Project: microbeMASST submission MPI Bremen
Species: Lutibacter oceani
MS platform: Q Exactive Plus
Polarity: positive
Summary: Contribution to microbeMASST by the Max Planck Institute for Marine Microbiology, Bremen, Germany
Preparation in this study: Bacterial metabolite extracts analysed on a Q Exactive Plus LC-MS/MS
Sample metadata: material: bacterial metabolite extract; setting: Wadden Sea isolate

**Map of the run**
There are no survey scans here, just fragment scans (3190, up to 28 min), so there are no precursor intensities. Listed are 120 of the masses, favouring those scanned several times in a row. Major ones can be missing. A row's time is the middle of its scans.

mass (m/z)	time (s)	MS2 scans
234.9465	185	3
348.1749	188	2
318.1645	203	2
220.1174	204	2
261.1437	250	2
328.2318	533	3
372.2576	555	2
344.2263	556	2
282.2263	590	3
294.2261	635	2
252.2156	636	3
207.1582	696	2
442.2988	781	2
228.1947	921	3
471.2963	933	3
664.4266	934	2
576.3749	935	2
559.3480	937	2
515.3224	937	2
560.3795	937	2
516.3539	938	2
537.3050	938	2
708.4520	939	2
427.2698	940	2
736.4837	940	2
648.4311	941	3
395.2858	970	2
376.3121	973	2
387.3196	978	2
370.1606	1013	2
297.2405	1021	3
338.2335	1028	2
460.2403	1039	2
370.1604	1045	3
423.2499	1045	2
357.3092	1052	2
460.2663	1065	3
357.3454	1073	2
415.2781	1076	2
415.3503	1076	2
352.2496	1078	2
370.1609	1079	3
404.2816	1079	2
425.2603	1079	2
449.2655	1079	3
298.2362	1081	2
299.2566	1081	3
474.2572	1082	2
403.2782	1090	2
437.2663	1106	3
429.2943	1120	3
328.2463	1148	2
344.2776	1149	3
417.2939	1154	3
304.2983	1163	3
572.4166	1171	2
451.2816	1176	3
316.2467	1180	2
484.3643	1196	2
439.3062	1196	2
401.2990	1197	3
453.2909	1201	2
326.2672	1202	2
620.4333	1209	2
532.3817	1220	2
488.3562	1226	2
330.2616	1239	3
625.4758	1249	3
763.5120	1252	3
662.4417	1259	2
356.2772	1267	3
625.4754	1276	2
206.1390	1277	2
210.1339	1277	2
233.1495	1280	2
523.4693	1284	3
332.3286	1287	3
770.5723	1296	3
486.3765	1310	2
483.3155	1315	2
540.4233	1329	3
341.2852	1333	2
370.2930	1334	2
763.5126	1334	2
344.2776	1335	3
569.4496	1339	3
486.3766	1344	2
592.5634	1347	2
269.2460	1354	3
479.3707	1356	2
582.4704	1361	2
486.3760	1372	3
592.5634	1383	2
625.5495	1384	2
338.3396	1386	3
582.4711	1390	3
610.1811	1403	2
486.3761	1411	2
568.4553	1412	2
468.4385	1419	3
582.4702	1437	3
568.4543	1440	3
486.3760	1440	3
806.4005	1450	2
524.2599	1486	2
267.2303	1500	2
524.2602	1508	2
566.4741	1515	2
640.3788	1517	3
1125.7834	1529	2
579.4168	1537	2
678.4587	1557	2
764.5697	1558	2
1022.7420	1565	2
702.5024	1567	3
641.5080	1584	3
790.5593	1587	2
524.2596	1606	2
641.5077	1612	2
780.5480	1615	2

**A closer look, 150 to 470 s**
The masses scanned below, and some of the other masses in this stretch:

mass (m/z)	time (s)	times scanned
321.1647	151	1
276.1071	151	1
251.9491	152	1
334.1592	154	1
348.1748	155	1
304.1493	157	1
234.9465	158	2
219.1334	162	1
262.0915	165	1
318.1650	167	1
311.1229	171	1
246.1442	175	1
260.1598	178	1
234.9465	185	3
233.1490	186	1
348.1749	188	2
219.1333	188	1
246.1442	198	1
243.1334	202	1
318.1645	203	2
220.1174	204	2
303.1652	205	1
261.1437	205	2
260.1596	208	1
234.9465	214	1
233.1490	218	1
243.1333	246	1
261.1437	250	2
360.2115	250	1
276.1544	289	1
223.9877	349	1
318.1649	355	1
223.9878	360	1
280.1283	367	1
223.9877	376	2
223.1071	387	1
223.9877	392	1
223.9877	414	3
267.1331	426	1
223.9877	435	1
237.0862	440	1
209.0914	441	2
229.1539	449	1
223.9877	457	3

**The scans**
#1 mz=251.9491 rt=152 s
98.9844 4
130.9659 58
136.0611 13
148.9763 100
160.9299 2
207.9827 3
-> Reads as inorganic or metal-containing ion.

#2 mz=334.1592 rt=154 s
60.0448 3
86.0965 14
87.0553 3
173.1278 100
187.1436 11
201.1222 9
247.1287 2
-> Ion C13H24N3O7+, likely [M+H]+ of C13H23N3O7; structure open. Class: Polypeptides.
Annotated peaks:
201.1222 C9H17N2O3+
187.1436 C9H19N2O2+
173.1278 C8H17N2O2+
86.0965 C5H12N+
Candidates for C13H23N3O7 [M+H]+, with the chance of each:
Ser-Leu-Asp, CC(C)CC(NC(=O)C(N)CO)C(=O)NC(CC(=O)O)C(=O)O (11%)
Ser-Ile-Asp, CCC(C)C(NC(=O)C(N)CO)C(=O)NC(CC(=O)O)C(=O)O (3%)
not listed (86%)

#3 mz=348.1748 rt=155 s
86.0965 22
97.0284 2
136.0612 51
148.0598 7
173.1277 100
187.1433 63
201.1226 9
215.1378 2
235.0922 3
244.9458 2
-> Ion C14H26N3O7+, likely [M+H]+ of C14H25N3O7; structure open.
Annotated peaks:
201.1226 C9H17N2O3+
187.1433 C9H19N2O2+
173.1277 C8H17N2O2+
148.0598 C5H10NO4+
136.0612 C4H10NO4+
86.0965 C5H12N+
Candidates for C14H25N3O7 [M+H]+, with the chance of each:
Ser-Leu-Glu, CC(C)CC(NC(=O)C(N)CO)C(=O)NC(CCC(=O)O)C(=O)O (6%)
Ser-Ile-Glu, CCC(C)C(NC(=O)C(N)CO)C(=O)NC(CCC(=O)O)C(=O)O (5%)
not listed (89%)

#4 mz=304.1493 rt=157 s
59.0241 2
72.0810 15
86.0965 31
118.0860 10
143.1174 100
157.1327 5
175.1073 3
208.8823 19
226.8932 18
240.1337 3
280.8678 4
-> Ion C12H22N3O6+, likely [M+H]+ of C12H21N3O6; structure open.
Annotated peaks:
157.1327 C8H17N2O+
143.1174 C7H15N2O+
118.0860 C5H12NO2+
86.0965 C5H12N+
72.0810 C4H10N+
Candidates for C12H21N3O6 [M+H]+, with the chance of each:
Gly-Ile-Asp, CCC(C)C(NC(=O)CN)C(=O)NC(CC(=O)O)C(=O)O (25%)
Gly-Leu-Asp, CC(C)CC(NC(=O)CN)C(=O)NC(CC(=O)O)C(=O)O (8%)
not listed (67%)

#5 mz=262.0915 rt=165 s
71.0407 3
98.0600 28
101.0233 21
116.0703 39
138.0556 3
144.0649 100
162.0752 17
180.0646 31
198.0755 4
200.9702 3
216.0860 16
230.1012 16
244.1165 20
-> Likely 2-(3-carboxypropanoylamino)hexanedioic acid, O=C(O)CCCC(NC(=O)CCC(=O)O)C(=O)O (C10H15NO7, [M+H]+). Class: Carboxylic acids and derivatives.
Annotated peaks:
216.0860 C9H14NO5+
198.0755 C9H12NO4+
180.0646 C9H10NO3+
162.0752 C6H12NO4+ (*NC(CCCC(=O)O)C(=O)O)
144.0649 C6H10NO3+
116.0703 C5H10NO2+
101.0233 C4H5O3+ (*C(=O)CCC(=O)O)
98.0600 C5H8NO+
Candidates for C10H15NO7 [M+H]+, with the chance of each:
2-(3-carboxypropanoylamino)hexanedioic acid, O=C(O)CCCC(NC(=O)CCC(=O)O)C(=O)O (73%)
not listed (27%)

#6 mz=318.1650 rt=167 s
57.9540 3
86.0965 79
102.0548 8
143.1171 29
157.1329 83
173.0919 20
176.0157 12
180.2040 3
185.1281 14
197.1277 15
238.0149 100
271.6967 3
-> Tentative composition C13H24N3O6+. This spectrum alone may not be enough to confirm it.
Annotated peaks:
197.1277 C10H17N2O2+
185.1281 C9H17N2O2+
173.0919 C7H13N2O3+
157.1329 C8H17N2O+
143.1171 C7H15N2O+
102.0548 C4H8NO2+
86.0965 C5H12N+

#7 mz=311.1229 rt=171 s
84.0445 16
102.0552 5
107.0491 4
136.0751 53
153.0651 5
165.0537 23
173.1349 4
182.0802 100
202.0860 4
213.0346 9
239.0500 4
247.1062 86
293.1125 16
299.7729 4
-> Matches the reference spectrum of alpha-Glutamyl-Tyrosine. Formula C14H18N2O6, ion [M+H]+, structure NC(CCC(=O)O)C(O)=NC(Cc1ccc(O)cc1)C(=O)O. Compound class: Organic acids and derivatives > Carboxylic acids and derivatives.
Annotated peaks:
293.1125 C14H17N2O5+
202.0860 C12H12NO2+
182.0802 C9H12NO3+
165.0537 C9H9O3+ (*C(Cc1ccc(O)cc1)C(=O)O)
153.0651 C7H9N2O2+
136.0751 C8H10NO+ tyrosine immonium
102.0552 C4H8NO2+ (*C(N)CCC(=O)O)
84.0445 C4H6NO+

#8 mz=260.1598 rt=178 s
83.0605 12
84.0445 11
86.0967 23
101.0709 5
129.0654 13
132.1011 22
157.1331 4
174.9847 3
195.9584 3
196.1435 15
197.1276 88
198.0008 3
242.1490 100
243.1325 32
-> Ion C11H22N3O4+, likely [M+H]+ of C11H21N3O4; structure open. Class: Carboxylic acids and derivatives.
Annotated peaks:
243.1325 C11H19N2O4+
242.1490 C11H20N3O3+
197.1276 C10H17N2O2+
196.1435 C10H18N3O+
157.1331 C8H17N2O+
132.1011 C6H14NO2+
129.0654 C5H9N2O2+
101.0709 C4H9N2O+
86.0967 C5H12N+
84.0445 C4H6NO+
83.0605 C4H7N2+
Candidates for C11H21N3O4 [M+H]+, with the chance of each:
Gln-Ile, CCC(C)C(NC(=O)C(N)CCC(N)=O)C(=O)O (10%)
Gln-Leu, CC(C)CC(NC(=O)C(N)CCC(N)=O)C(=O)O (6%)
not listed (84%)

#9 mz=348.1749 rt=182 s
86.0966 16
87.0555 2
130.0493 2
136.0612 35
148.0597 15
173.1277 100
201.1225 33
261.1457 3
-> Ion C14H26N3O7+, likely [M+H]+ of C14H25N3O7; structure open.
Annotated peaks:
201.1225 C9H17N2O3+
173.1277 C8H17N2O2+
148.0597 C5H10NO4+
86.0966 C5H12N+
Candidates for C14H25N3O7 [M+H]+, with the chance of each:
Ser-Leu-Glu, CC(C)CC(NC(=O)C(N)CO)C(=O)NC(CCC(=O)O)C(=O)O (6%)
Ser-Ile-Glu, CCC(C)C(NC(=O)C(N)CO)C(=O)NC(CCC(=O)O)C(=O)O (5%)
not listed (89%)

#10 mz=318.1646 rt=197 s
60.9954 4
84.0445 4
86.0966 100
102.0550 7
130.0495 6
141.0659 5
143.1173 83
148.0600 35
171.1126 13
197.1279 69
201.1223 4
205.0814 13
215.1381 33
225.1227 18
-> Ion C13H24N3O6+, likely [M+H]+ of C13H23N3O6; structure open.
Annotated peaks:
225.1227 C11H17N2O3+
215.1381 C10H19N2O3+
205.0814 C7H13N2O5+
201.1223 C9H17N2O3+
197.1279 C10H17N2O2+
171.1126 C8H15N2O2+
148.0600 C5H10NO4+
143.1173 C7H15N2O+
141.0659 C6H9N2O2+
130.0495 C5H8NO3+
102.0550 C4H8NO2+
86.0966 C5H12N+
84.0445 C4H6NO+

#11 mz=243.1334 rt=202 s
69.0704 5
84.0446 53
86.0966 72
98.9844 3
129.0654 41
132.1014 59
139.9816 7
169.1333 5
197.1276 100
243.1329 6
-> Ion C11H19N2O4+, likely [M+H]+ of C11H18N2O4; structure open. Class: Carboxylic acids and derivatives.
Annotated peaks:
243.1329 precursor
197.1276 C10H17N2O2+
169.1333 C9H17N2O+
132.1014 C6H14NO2+
129.0654 C5H9N2O2+
86.0966 C5H12N+
84.0446 C4H6NO+
69.0704 C5H9+
Candidates for C11H18N2O4 [M+H]+, with the chance of each:
3-(5-butan-2-yl-3,6-dioxopiperazin-2-yl)propanoic acid, CCC(C)C1NC(=O)C(CCC(=O)O)NC1=O (5%)
PyroglutamylIsoleucine, CCC(C)C(NC(=O)C1CCC(=O)N1)C(=O)O (5%)
Pyroglutamylleucine, CC(C)CC(NC(=O)C1CCC(=O)N1)C(=O)O (5%)
not listed (85%)

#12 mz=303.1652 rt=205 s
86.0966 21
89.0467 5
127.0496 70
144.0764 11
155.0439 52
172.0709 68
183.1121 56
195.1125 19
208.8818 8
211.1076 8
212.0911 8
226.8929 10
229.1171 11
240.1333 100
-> Ion C12H23N4O5+, likely [M+H]+ of C12H22N4O5; structure open.
Annotated peaks:
240.1333 C11H18N3O3+
229.1171 C10H17N2O4+
212.0911 C10H14NO4+
211.1076 C10H15N2O3+
195.1125 C10H15N2O2+
183.1121 C9H15N2O2+
172.0709 C6H10N3O3+
155.0439 C6H7N2O3+
144.0764 C5H10N3O2+
127.0496 C5H7N2O2+
86.0966 C5H12N+
Candidates for C12H22N4O5 [M+H]+, with the chance of each:
Neuromedin B (1-3), CC(C)CC(NC(=O)C(CC(N)=O)NC(=O)CN)C(=O)O (34%)
Gly-Asn-Ile, CCC(C)C(NC(=O)C(CC(N)=O)NC(=O)CN)C(=O)O (11%)
not listed (55%)

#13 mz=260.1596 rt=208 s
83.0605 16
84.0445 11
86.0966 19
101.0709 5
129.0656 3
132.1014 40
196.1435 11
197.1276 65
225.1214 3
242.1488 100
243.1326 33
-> Ion C11H22N3O4+, likely [M+H]+ of C11H21N3O4; structure open. Class: Carboxylic acids and derivatives.
Annotated peaks:
243.1326 C11H19N2O4+
242.1488 C11H20N3O3+
197.1276 C10H17N2O2+
196.1435 C10H18N3O+
132.1014 C6H14NO2+
101.0709 C4H9N2O+
86.0966 C5H12N+
84.0445 C4H6NO+
83.0605 C4H7N2+
Candidates for C11H21N3O4 [M+H]+, with the chance of each:
Gln-Ile, CCC(C)C(NC(=O)C(N)CCC(N)=O)C(=O)O (10%)
Gln-Leu, CC(C)CC(NC(=O)C(N)CCC(N)=O)C(=O)O (6%)
not listed (84%)

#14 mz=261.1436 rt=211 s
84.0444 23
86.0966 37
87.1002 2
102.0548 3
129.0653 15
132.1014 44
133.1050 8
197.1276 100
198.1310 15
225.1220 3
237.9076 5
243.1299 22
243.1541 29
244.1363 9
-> Ion C11H21N2O5+, likely [M+H]+ of C11H20N2O5; structure open. Class: Carboxylic acids and derivatives.
Annotated peaks:
197.1276 C10H17N2O2+
132.1014 C6H14NO2+
129.0653 C5H9N2O2+
86.0966 C5H12N+
84.0444 C4H6NO+
Candidates for C11H20N2O5 [M+H]+, with the chance of each:
glutamylisoleucine, CCC(C)C(NC(=O)C(N)CCC(=O)O)C(=O)O (43%)
Glu-Leu, CC(C)CC(NC(=O)C(N)CCC(=O)O)C(=O)O (3%)
gamma-Glu-Ile, CCC(C)C(NC(=O)CCC(N)C(=O)O)C(=O)O (3%)
not listed (51%)

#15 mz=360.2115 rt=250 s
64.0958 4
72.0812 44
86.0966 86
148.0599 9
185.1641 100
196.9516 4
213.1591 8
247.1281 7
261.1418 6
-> Ion C16H30N3O6+, likely [M+H]+ of C16H29N3O6; structure open. Class: Polypeptides.
Annotated peaks:
247.1281 C10H19N2O5+
213.1591 C11H21N2O2+
185.1641 C10H21N2O+
148.0599 C5H10NO4+
86.0966 C5H12N+
72.0812 C4H10N+
Candidates for C16H29N3O6 [M+H]+, with the chance of each:
Ile-Val-Glu, CCC(C)C(N)C(=O)NC(C(=O)NC(CCC(=O)O)C(=O)O)C(C)C (48%)
Leu-Val-Glu, CC(C)CC(N)C(=O)NC(C(=O)NC(CCC(=O)O)C(=O)O)C(C)C (6%)
Val-Ile-Glu, CCC(C)C(NC(=O)C(N)C(C)C)C(=O)NC(CCC(=O)O)C(=O)O (4%)
not listed (42%)

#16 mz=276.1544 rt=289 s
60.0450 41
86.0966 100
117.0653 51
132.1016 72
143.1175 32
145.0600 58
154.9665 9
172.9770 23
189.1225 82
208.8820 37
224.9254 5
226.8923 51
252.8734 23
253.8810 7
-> Ion C11H22N3O5+, likely [M+H]+ of C11H21N3O5; structure open. Class: Carboxylic acids and derivatives.
Annotated peaks:
189.1225 C8H17N2O3+
145.0600 C5H9N2O3+
143.1175 C7H15N2O+
132.1016 C6H14NO2+
117.0653 C4H9N2O2+
86.0966 C5H12N+
60.0450 C2H6NO+
Candidates for C11H21N3O5 [M+H]+, with the chance of each:
Ser-Gly-Leu, CC(C)CC(NC(=O)CNC(=O)C(N)CO)C(=O)O (17%)
Ser-Gly-Ile, CCC(C)C(NC(=O)CNC(=O)C(N)CO)C(=O)O (5%)
not listed (78%)

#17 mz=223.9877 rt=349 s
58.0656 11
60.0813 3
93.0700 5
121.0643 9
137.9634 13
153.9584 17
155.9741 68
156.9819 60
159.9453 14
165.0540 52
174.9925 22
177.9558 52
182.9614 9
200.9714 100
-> Reads as inorganic or metal-containing ion.

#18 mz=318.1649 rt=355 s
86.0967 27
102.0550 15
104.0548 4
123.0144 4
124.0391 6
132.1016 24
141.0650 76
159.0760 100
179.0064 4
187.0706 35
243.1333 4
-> Tentatively Gly-Glu-Leu, CC(C)CC(NC(=O)C(CCC(=O)O)NC(=O)CN)C(=O)O or a related isomer (C13H23N3O6, [M+H]+). Class: Carboxylic acids and derivatives.
Annotated peaks:
187.0706 C7H11N2O4+
159.0760 C6H11N2O3+
141.0650 C6H9N2O2+
132.1016 C6H14NO2+
124.0391 C6H6NO2+
102.0550 C4H8NO2+
86.0967 C5H12N+
Candidates for C13H23N3O6 [M+H]+, with the chance of each:
Gly-Glu-Leu, CC(C)CC(NC(=O)C(CCC(=O)O)NC(=O)CN)C(=O)O (33%)
Gly-Glu-Ile, CCC(C)C(NC(=O)C(CCC(=O)O)NC(=O)CN)C(=O)O (9%)
not listed (58%)

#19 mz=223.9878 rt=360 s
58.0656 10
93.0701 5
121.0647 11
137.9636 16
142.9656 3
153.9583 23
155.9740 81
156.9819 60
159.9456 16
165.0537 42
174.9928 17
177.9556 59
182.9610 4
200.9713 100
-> Reads as inorganic or metal-containing ion.

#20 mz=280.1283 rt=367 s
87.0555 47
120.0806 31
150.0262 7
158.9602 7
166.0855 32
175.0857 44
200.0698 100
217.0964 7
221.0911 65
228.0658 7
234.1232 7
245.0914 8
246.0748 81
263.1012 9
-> Putatively asparaginyl-phenylalanine (C13H17N3O4, [M+H]+): NC(=O)CC(N)C(=O)NC(Cc1ccccc1)C(=O)O. (Organic acids and derivatives / Carboxylic acids and derivatives).
Annotated peaks:
263.1012 C13H15N2O4+
245.0914 C13H13N2O3+
234.1232 C12H16N3O2+
221.0911 C11H13N2O3+ (*C(N)C(=O)NC(Cc1ccccc1)C(=O)O)
217.0964 C12H13N2O2+
200.0698 C12H10NO2+
175.0857 C10H11N2O+
166.0855 C9H12NO2+ (*NC(Cc1ccccc1)C(=O)O)
120.0806 C8H10N+ phenylalanine immonium
87.0555 C3H7N2O+

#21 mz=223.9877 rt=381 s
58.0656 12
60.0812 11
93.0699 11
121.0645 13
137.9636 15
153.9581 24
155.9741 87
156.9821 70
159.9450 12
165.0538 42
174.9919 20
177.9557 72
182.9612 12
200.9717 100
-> Reads as inorganic or metal-containing ion.

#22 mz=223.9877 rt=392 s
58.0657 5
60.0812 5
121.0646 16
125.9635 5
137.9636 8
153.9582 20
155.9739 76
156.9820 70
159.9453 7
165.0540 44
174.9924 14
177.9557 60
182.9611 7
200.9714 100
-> Reads as inorganic or metal-containing ion.

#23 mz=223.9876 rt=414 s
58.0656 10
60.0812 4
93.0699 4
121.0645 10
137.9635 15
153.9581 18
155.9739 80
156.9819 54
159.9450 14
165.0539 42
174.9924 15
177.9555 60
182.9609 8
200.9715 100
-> Reads as inorganic or metal-containing ion.

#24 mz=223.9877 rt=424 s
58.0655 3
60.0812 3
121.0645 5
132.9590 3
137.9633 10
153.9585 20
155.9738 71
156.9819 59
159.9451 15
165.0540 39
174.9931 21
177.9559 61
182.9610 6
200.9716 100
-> Reads as inorganic or metal-containing ion.

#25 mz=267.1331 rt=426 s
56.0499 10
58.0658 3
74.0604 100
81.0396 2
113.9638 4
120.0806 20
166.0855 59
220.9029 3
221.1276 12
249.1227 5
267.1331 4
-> H-Thr-Phe-OH, C13H18N2O4, [M+H]+, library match (level 2). SMILES CC(O)C(N)C(=O)NC(Cc1ccccc1)C(=O)O A positional isomer or stereoisomer could give the same spectrum. Class: Organic acids and derivatives > Carboxylic acids and derivatives.
Annotated peaks:
267.1331 precursor
249.1227 C13H17N2O3+
221.1276 C12H17N2O2+
166.0855 C9H12NO2+ (*NC(Cc1ccccc1)C(=O)O)
120.0806 C8H10N+ phenylalanine immonium
74.0604 C3H8NO+
58.0658 C3H8N+
56.0499 C3H6N+

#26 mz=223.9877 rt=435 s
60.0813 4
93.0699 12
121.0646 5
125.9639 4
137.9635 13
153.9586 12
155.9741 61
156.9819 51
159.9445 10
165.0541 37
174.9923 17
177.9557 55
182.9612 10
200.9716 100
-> Reads as inorganic or metal-containing ion.

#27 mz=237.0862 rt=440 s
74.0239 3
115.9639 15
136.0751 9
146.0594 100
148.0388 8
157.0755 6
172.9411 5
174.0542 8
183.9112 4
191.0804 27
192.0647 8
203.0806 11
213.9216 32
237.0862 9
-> Ion C11H13N2O4+, likely [M+H]+ of C11H12N2O4; structure open.
Annotated peaks:
237.0862 precursor
192.0647 C10H10NO3+
191.0804 C10H11N2O2+
174.0542 C10H8NO2+
157.0755 C10H9N2+
148.0388 C8H6NO2+
146.0594 C9H8NO+
136.0751 C8H10NO+
Candidates for C11H12N2O4 [M+H]+, with the chance of each:
Formylkynurenine, NC(CC(=O)c1ccccc1NC=O)C(=O)O (35%)
3-(3-hydroxy-2-oxo-2,3-dihydro-1H-indol-3-yl)-alanine, NC(CC1(O)C(=O)Nc2ccccc21)C(=O)O (11%)
O=C(O)C1CC2(O)c3ccccc3NC2(O)N1 (7%)
4-(2-aminophenyl)-2-formamido-4-oxobutanoic acid, Nc1ccccc1C(=O)CC(NC=O)C(=O)O (6%)
2-amino-3-(3,4-dihydroxyindol-3-yl)propanoic acid, NC(CC1(O)C=Nc2cccc(O)c21)C(=O)O (6%)
not listed (35%)

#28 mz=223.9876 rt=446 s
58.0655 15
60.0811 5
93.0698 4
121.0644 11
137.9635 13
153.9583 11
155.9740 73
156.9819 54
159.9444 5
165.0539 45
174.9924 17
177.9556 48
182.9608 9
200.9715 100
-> Reads as inorganic or metal-containing ion.

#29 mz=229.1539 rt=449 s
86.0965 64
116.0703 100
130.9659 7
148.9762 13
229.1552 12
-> Ion C11H21N2O3+, likely [M+H]+ of C11H20N2O3; structure open. Class: Carboxylic acids and derivatives.
Annotated peaks:
229.1552 precursor
116.0703 C5H10NO2+
86.0965 C5H12N+
Candidates for C11H20N2O3 [M+H]+, with the chance of each:
H-Ile-Pro-OH, CCC(C)C(N)C(=O)N1CCCC1C(=O)O (40%)
Leucylproline, CC(C)CC(N)C(=O)N1CCCC1C(=O)O (8%)
not listed (52%)

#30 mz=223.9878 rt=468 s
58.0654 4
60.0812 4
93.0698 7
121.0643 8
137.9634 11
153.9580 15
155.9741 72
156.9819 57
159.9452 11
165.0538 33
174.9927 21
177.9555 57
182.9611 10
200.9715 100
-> Reads as inorganic or metal-containing ion.

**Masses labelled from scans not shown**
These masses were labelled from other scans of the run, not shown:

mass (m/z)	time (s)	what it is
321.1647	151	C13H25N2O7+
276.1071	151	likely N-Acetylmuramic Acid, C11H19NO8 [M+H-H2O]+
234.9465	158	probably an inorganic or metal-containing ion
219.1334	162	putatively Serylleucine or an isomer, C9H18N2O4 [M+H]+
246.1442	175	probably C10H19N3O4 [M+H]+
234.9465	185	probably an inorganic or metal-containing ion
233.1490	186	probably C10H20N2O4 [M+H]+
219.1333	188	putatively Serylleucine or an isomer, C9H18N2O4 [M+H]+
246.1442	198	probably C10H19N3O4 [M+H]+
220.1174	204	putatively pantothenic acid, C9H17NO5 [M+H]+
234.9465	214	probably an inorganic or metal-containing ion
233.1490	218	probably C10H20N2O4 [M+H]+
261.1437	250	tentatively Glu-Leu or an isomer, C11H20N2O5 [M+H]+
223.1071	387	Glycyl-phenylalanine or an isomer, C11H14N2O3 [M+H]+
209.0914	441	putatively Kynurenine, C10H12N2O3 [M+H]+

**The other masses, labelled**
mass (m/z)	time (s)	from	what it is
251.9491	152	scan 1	probably an inorganic or metal-containing ion
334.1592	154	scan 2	probably C13H23N3O7 [M+H]+
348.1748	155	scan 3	probably C14H25N3O7 [M+H]+
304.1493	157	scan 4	probably C12H21N3O6 [M+H]+
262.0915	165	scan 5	likely 2-(3-carboxypropanoylamino)hexanedioic acid, C10H15NO7 [M+H]+
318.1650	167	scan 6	tentatively C13H24N3O6+
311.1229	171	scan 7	putatively alpha-Glutamyl-Tyrosine, C14H18N2O6 [M+H]+
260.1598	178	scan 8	probably C11H21N3O4 [M+H]+
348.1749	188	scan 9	probably C14H25N3O7 [M+H]+
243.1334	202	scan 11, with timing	probably [M+H-H2O]+ of the molecule that gives 261.1437 (C11H20N2O5)
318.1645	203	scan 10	probably C13H23N3O6 [M+H]+
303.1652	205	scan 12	probably C12H22N4O5 [M+H]+
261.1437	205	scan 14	probably C11H20N2O5 [M+H]+
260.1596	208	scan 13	probably C11H21N3O4 [M+H]+
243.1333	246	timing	probably [M+H-H2O]+ of the molecule that gives 261.1437 (tentatively Glu-Leu or an isomer)
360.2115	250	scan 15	probably C16H29N3O6 [M+H]+
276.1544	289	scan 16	probably C11H21N3O5 [M+H]+
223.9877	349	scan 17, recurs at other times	probably an inorganic or metal-containing ion (perhaps background, or a peak's tail)
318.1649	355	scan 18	tentatively Gly-Glu-Leu or an isomer, C13H23N3O6 [M+H]+
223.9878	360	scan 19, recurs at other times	probably an inorganic or metal-containing ion (perhaps background, or a peak's tail)
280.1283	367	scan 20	putatively asparaginyl-phenylalanine, C13H17N3O4 [M+H]+
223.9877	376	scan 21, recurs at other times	probably an inorganic or metal-containing ion (perhaps background, or a peak's tail)
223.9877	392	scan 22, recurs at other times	probably an inorganic or metal-containing ion (perhaps background, or a peak's tail)
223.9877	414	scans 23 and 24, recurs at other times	probably an inorganic or metal-containing ion (perhaps background, or a peak's tail)
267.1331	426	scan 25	putatively H-Thr-Phe-OH, C13H18N2O4 [M+H]+
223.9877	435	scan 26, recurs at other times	probably an inorganic or metal-containing ion (perhaps background, or a peak's tail)
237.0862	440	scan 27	probably C11H12N2O4 [M+H]+
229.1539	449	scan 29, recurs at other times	probably C11H20N2O3 [M+H]+ (perhaps background, or a peak's tail)
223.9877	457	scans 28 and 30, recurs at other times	probably an inorganic or metal-containing ion (perhaps background, or a peak's tail)

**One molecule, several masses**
- At 205 s, 2 masses probably come from one molecule, C11H20N2O5: 261.1437 [M+H]+ and 243.1334 [M+H-H2O]+.
- At 250 s, 2 masses probably come from one molecule, tentatively Glu-Leu or an isomer (C11H20N2O5): 261.1437 [M+H]+ and 243.1333 [M+H-H2O]+.